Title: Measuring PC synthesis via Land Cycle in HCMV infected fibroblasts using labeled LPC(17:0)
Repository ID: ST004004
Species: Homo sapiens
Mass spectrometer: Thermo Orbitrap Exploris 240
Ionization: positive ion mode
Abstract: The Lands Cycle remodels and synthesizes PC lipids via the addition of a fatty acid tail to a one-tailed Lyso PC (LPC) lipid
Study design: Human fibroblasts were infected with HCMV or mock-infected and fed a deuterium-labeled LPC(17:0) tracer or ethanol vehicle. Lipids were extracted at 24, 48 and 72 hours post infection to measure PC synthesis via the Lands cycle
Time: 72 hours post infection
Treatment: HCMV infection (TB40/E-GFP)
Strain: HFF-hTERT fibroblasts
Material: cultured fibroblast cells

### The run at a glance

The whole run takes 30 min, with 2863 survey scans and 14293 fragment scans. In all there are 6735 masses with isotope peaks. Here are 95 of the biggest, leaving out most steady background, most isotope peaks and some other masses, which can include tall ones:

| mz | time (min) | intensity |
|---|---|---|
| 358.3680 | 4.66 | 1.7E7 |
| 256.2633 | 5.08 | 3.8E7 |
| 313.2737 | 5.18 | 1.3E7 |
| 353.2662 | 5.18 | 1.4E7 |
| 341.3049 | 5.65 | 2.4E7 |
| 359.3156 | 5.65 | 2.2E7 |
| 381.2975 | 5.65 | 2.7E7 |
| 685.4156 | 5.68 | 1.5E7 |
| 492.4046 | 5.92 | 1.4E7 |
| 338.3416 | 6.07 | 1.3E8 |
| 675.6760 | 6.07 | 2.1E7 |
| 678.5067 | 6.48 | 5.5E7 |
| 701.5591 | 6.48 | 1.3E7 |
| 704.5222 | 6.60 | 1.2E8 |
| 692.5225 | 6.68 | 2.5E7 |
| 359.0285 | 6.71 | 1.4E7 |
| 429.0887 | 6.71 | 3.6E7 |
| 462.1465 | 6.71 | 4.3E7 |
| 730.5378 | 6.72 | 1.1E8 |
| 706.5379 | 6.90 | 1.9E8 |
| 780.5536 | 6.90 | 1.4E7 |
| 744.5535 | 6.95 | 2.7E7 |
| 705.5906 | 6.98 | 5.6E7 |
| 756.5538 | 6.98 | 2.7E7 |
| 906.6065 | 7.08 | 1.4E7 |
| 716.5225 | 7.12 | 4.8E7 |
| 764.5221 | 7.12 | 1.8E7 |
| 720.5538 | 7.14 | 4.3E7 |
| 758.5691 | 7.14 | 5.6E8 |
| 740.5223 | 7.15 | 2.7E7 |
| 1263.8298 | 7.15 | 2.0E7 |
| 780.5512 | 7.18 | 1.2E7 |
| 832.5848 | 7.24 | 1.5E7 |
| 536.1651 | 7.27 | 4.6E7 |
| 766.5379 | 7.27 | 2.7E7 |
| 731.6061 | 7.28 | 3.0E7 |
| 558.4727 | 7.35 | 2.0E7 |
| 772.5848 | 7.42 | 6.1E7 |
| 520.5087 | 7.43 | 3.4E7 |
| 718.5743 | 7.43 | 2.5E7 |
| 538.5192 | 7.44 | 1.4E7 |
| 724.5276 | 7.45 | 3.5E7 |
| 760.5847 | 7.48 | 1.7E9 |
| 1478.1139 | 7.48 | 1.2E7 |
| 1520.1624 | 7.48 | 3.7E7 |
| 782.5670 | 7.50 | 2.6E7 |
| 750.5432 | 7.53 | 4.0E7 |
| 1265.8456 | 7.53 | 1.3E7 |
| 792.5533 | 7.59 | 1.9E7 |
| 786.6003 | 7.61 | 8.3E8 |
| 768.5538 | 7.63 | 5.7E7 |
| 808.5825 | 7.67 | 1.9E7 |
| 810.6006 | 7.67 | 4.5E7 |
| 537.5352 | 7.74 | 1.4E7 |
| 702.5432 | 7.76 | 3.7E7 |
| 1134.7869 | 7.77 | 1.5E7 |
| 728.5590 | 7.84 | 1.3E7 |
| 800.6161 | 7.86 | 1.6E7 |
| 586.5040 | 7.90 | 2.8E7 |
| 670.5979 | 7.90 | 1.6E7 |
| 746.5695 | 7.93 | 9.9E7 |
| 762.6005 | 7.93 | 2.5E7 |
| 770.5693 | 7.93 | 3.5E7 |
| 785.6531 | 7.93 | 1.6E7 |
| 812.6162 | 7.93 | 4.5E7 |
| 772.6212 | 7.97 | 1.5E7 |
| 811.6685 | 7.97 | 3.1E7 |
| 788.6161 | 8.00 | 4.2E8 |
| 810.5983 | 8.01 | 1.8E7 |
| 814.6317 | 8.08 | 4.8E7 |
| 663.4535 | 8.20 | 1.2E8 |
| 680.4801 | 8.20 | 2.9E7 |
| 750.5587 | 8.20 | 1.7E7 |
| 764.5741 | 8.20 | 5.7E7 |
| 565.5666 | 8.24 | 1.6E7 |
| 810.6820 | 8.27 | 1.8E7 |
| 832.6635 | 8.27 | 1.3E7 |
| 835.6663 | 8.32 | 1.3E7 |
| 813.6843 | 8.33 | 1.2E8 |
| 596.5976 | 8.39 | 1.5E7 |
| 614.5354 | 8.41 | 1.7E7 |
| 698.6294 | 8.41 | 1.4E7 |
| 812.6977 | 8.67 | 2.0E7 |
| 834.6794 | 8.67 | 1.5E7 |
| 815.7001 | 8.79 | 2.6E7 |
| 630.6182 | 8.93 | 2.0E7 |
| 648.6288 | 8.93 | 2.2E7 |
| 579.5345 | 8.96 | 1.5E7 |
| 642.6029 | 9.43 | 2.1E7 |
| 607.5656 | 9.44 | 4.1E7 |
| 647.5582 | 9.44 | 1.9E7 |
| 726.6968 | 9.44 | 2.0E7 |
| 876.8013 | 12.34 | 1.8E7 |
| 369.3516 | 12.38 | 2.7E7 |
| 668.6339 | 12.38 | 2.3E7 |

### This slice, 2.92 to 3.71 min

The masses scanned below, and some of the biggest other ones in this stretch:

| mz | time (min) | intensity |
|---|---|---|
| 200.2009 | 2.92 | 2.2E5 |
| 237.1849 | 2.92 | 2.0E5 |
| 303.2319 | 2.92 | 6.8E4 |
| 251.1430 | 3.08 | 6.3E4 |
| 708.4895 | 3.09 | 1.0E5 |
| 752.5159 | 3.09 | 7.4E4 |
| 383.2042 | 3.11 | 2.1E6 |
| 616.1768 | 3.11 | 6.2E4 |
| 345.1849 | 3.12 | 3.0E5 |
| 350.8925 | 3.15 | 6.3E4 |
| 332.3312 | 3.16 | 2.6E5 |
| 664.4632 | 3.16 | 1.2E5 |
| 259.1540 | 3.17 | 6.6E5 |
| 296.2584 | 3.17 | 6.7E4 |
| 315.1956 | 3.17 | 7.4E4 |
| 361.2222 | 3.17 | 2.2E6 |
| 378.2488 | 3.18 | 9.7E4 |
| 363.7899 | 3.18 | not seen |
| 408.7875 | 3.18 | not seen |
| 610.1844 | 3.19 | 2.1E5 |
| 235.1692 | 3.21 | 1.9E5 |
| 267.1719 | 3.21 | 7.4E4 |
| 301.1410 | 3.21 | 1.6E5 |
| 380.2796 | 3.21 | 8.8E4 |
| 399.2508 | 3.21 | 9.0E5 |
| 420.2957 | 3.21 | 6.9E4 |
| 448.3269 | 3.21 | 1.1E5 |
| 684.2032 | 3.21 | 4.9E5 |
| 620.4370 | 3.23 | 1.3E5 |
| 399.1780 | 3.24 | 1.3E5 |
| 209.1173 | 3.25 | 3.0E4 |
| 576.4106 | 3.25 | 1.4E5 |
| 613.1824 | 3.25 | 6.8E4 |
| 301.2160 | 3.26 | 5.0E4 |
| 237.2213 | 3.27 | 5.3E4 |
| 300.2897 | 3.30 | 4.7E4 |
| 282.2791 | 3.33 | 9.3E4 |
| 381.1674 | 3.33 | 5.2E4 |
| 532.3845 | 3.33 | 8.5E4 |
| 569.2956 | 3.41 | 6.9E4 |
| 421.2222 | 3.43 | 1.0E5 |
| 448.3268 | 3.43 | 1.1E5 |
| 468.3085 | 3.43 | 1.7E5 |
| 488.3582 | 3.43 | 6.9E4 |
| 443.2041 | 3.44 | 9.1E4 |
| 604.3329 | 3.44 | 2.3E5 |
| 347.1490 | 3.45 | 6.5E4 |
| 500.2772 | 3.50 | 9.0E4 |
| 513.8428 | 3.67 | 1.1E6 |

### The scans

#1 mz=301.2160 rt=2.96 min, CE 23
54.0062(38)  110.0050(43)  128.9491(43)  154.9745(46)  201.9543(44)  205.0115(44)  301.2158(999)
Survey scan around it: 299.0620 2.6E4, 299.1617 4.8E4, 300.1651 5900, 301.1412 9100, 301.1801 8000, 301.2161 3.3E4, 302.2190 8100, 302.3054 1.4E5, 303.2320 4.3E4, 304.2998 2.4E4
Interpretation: Tentative composition C20H29O2+. This scan alone may not settle the call.

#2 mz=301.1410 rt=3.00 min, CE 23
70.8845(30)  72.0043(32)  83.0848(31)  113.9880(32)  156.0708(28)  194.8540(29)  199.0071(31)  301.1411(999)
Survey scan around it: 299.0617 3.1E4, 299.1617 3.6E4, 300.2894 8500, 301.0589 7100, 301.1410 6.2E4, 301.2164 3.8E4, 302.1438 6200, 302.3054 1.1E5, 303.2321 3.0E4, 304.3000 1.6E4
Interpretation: Tentative composition C16H22NaO4+. This scan alone may not settle the call.

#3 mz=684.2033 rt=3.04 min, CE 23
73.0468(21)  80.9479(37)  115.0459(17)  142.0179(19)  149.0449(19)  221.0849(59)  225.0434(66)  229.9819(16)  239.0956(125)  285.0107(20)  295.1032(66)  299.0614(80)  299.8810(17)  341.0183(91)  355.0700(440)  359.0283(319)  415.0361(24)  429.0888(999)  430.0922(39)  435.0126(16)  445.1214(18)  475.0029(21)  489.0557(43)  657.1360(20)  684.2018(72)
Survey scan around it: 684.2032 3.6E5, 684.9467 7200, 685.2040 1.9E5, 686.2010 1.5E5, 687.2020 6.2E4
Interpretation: Reads as siloxane background ion.

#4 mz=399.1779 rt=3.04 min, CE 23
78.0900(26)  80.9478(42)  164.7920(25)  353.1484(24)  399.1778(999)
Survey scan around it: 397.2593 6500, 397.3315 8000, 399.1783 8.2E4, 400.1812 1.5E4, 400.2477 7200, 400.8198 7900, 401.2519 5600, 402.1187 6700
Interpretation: Tentative composition C18H32KO7+. Another ion of the same compound would help confirm this.

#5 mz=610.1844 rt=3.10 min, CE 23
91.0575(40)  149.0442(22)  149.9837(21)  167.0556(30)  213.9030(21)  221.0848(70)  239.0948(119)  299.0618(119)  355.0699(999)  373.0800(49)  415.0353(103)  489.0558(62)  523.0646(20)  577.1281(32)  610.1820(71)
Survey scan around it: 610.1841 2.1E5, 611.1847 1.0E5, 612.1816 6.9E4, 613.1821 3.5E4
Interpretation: Reads as siloxane background ion.

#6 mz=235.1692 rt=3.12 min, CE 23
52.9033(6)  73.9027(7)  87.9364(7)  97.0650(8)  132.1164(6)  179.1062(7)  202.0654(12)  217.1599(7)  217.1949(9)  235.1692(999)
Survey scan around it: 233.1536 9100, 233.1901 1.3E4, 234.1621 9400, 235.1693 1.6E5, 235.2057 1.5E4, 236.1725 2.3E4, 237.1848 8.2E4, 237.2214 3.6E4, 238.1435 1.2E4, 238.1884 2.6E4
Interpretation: Ion formula C15H23O2+; adduct and structure open. This scan alone may not settle the call.

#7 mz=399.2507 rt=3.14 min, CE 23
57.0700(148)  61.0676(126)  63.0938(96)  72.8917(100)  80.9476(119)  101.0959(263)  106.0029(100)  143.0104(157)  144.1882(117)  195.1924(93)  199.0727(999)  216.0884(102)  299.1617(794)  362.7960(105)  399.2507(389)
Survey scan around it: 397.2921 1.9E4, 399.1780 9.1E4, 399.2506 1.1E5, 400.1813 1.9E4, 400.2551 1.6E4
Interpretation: Likely Tri(butoxyethyl)phosphate, CCCCOCCOP(=O)(OCCOCCCC)OCCOCCCC (C18H39O7P, [M+H]+). Likely class: Organic phosphoric acids and derivatives.
Candidates for C18H39O7P [M+H]+, with the chance of each: 0.90 Tri(butoxyethyl)phosphate, CCCCOCCOP(=O)(OCCOCCCC)OCCOCCCC | 0.10 none of these
Assigned peaks: 57.0700 C4H9+ | 101.0959 C6H13O+ | 143.0104 C2H8O5P+ | 199.0727 C6H16O5P+ | 299.1617 C12H28O6P+ | 399.2507 C18H40O7P+ precursor

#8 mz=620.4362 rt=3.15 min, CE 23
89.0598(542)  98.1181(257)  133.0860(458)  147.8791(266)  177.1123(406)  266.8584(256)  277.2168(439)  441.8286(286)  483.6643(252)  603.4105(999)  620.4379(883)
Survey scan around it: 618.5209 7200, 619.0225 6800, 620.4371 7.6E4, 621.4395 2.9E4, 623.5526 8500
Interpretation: [M+NH4]+ of C32H58O10; best candidate, uncertain: Igepal CA, CC(C)(C)CC(C)(C)c1ccc(OCCOCCOCCOCCOCCOCCOCCOCCOCCO)cc1. Likely class: Benzene and substituted derivatives.
Candidates for C32H58O10 [M+NH4]+, with the chance of each: 0.65 Igepal CA, CC(C)(C)CC(C)(C)c1ccc(OCCOCCOCCOCCOCCOCCOCCOCCOCCO)cc1 | 0.06 CCCCCCCCc1ccc(OCCOCCOCCOCCOCCOCCOCCOCCOCCO)cc1 | 0.29 none of these
Assigned peaks: 89.0598 C4H9O2+ | 133.0860 C6H13O3+ | 177.1123 C8H17O4+ | 277.2168 C18H29O2+ | 603.4105 C32H59O10+ (loss of NH3) | 620.4379 C32H62NO10+ precursor

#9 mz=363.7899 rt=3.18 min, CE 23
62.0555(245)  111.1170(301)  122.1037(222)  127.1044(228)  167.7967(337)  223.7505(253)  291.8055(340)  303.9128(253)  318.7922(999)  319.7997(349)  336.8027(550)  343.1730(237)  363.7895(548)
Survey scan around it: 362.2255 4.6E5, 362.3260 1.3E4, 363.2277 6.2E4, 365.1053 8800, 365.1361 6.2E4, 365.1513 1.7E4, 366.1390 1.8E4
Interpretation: Reads as inorganic or metal-containing ion.

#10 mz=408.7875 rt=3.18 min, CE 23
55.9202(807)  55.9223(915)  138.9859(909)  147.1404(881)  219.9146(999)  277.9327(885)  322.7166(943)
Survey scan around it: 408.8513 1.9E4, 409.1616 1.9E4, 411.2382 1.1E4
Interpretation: Reads as inorganic or metal-containing ion.

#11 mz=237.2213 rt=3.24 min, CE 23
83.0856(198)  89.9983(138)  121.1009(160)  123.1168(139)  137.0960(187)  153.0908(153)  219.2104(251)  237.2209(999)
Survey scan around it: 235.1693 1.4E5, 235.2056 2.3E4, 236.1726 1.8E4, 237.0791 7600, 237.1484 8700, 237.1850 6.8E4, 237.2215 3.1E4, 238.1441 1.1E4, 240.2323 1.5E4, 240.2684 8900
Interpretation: Ion formula C16H29O+; adduct and structure open.
Assigned peaks: 83.0856 C6H11+ | 121.1009 C9H13+ | 123.1168 C9H15+ | 137.0960 C9H13O+ | 219.2104 C16H27+ (loss of H2O) | 237.2209 C16H29O+ precursor

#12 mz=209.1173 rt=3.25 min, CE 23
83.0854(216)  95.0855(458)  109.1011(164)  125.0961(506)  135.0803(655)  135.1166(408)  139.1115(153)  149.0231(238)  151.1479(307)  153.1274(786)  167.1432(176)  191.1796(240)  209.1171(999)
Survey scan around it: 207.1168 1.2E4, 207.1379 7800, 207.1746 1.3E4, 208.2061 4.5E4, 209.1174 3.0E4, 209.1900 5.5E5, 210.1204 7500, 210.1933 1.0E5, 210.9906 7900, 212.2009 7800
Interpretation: Ion formula C12H17O3+; adduct and structure open.
Assigned peaks: 83.0854 C6H11+ | 95.0855 C7H11+ | 109.1011 C8H13+ | 125.0961 C8H13O+ (loss of C4H4O2) | 135.0803 C9H11O+ (loss of C3H6O2) | 135.1166 C10H15+ (loss of C2H2O3) | 139.1115 C9H15O+ (loss of C3H2O2) | 153.1274 C10H17O+ (loss of C2O2) | 209.1171 C12H17O3+ precursor

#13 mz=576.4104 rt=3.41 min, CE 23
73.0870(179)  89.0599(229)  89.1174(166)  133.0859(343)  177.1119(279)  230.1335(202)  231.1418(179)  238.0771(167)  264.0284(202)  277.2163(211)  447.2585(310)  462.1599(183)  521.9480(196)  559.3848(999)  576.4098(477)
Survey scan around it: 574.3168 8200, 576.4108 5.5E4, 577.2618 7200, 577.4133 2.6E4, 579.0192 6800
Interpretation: Ion formula C30H58NO9+; adduct and structure open. Likely class: Benzene and substituted derivatives.
Assigned peaks: 89.0599 C4H9O2+ | 133.0859 C6H13O3+ | 177.1119 C8H17O4+ | 277.2163 C18H29O2+ | 447.2585 C22H39O9+ | 559.3848 C30H55O9+ (loss of NH3) | 576.4098 C30H58NO9+ precursor

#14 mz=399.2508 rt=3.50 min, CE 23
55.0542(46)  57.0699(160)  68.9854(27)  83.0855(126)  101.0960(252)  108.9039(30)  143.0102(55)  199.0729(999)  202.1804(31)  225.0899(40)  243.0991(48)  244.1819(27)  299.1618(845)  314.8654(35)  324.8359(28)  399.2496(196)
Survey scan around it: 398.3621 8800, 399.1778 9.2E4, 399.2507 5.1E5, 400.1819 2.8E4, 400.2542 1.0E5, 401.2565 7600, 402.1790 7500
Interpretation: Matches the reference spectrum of Tri(butoxyethyl)phosphate. Formula C18H39O7P, ion [M+H]+, structure P(=O)(OCCOCCCC)(OCCOCCCC)OCCOCCCC.
Assigned peaks: 55.0542 C4H7+ | 57.0699 C4H9+ | 83.0855 C6H11+ | 101.0960 C6H13O+ | 143.0102 C2H8O5P+ | 199.0729 C6H16O5P+ | 243.0991 C8H20O6P+ | 299.1618 C12H28O6P+ | 399.2496 C18H40O7P+ precursor

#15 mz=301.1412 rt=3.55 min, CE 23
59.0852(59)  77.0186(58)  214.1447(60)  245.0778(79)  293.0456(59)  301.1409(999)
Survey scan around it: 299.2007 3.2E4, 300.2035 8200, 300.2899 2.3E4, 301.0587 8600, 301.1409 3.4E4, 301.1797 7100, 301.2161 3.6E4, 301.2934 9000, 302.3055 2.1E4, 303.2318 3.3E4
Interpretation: Tentative composition C16H22NaO4+. The spectrum may be mixed.

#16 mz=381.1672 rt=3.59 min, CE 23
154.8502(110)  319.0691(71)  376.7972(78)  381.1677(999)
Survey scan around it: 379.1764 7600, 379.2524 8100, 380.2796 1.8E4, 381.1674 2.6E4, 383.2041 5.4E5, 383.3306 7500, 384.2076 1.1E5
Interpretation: Tentative composition C21H26NaO5+. Another ion of the same compound would help confirm this.

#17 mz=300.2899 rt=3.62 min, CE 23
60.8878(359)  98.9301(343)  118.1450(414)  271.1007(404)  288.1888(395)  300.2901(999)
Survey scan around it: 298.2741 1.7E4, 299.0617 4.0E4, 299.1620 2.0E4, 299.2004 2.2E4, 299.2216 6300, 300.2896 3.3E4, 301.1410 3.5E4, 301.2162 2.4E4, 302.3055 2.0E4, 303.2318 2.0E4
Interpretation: Tentative composition C18H38NO2+.

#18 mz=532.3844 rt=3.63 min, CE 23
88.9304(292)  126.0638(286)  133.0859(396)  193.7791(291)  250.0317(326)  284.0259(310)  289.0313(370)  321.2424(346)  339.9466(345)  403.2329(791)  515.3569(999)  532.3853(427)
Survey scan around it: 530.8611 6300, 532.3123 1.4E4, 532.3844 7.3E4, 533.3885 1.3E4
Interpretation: Ion formula C28H54NO8+; adduct and structure open. This scan alone may not settle the call.

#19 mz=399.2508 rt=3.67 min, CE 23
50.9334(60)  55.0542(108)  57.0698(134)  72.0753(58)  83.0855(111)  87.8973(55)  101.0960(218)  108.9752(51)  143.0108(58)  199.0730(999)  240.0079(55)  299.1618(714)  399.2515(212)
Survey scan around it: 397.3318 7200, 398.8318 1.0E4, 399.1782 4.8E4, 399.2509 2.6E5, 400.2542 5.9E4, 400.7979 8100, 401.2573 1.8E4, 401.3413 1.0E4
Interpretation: Neutral formula C18H39O7P ([M+H]+); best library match Tri(butoxyethyl)phosphate, SMILES CCCCOCCOP(=O)(OCCOCCCC)OCCOCCCC. Belongs to Organic phosphoric acids and derivatives.
Assigned peaks: 55.0542 C4H7+ | 57.0698 C4H9+ | 83.0855 C6H11+ | 101.0960 C6H13O+ | 143.0108 C2H8O5P+ | 199.0730 C6H16O5P+ | 299.1618 C12H28O6P+ | 399.2515 C18H40O7P+ precursor

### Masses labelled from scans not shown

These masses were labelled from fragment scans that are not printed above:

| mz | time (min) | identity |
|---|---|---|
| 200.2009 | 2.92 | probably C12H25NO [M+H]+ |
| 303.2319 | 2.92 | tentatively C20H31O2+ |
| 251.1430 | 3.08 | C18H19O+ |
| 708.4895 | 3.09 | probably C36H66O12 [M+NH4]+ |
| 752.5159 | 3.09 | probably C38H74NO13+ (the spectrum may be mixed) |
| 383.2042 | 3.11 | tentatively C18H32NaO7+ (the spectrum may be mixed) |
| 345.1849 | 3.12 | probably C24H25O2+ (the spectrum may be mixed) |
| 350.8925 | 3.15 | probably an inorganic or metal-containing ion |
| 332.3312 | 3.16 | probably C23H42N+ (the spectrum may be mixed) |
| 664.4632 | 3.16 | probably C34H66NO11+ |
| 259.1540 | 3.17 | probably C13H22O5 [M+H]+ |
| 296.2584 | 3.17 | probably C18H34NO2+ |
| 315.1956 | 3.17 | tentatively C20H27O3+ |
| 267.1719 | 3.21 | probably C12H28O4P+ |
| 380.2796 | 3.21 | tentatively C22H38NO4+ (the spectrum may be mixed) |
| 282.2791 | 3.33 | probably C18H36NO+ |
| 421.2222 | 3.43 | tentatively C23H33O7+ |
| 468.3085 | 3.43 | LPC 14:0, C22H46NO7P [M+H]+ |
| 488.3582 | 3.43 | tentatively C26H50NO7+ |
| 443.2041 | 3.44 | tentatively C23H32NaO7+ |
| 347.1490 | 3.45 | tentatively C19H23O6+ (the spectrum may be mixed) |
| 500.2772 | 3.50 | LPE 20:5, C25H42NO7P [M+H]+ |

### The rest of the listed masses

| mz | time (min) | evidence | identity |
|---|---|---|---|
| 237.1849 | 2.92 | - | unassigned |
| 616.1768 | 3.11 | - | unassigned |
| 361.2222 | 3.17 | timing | probably [M+H]+ of the molecule that gives 383.2042 (tentatively C18H32O7) |
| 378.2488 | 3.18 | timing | probably [M+NH4]+ of the molecule that gives 383.2042 (tentatively C18H32O7) |
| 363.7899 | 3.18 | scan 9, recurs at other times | probably an inorganic or metal-containing ion (not in the survey scan, so doubtful) (perhaps background, or a peak's tail) |
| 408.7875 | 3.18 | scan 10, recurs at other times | probably an inorganic or metal-containing ion (not in the survey scan, so doubtful) (perhaps background, or a peak's tail) |
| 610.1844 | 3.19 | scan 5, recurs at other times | probably a siloxane background ion (perhaps background, or a peak's tail) |
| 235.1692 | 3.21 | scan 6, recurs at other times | probably C15H23O2+ (perhaps background, or a peak's tail) |
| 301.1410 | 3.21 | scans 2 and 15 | tentatively C16H22NaO4+ |
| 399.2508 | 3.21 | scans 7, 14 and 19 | likely Tri(butoxyethyl)phosphate, C18H39O7P [M+H]+, usually a lab contaminant |
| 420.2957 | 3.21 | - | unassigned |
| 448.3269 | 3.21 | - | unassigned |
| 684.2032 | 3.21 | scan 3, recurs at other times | probably a siloxane background ion (perhaps background, or a peak's tail) |
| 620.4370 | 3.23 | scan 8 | tentatively Igepal CA, C32H58O10 [M+NH4]+, usually a lab contaminant |
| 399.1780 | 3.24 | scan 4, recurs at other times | tentatively C18H32KO7+ (perhaps background, or a peak's tail) |
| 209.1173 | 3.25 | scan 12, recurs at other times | C12H17O3+ (perhaps background, or a peak's tail) |
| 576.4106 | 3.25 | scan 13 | C30H58NO9+ |
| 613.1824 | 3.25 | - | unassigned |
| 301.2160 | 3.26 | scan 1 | tentatively C20H29O2+ |
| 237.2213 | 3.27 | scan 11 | C16H29O+ |
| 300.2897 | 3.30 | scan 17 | tentatively C18H38NO2+ |
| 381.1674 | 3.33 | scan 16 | tentatively C21H26NaO5+ |
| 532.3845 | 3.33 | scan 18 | probably C28H54NO8+ |
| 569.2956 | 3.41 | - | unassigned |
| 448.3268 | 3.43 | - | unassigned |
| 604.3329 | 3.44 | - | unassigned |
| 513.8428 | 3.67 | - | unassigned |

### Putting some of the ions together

- At 3.11 min, 3 masses probably come from one molecule, C18H32O7: 383.2042 [M+Na]+, 361.2222 [M+H]+ and 378.2488 [M+NH4]+.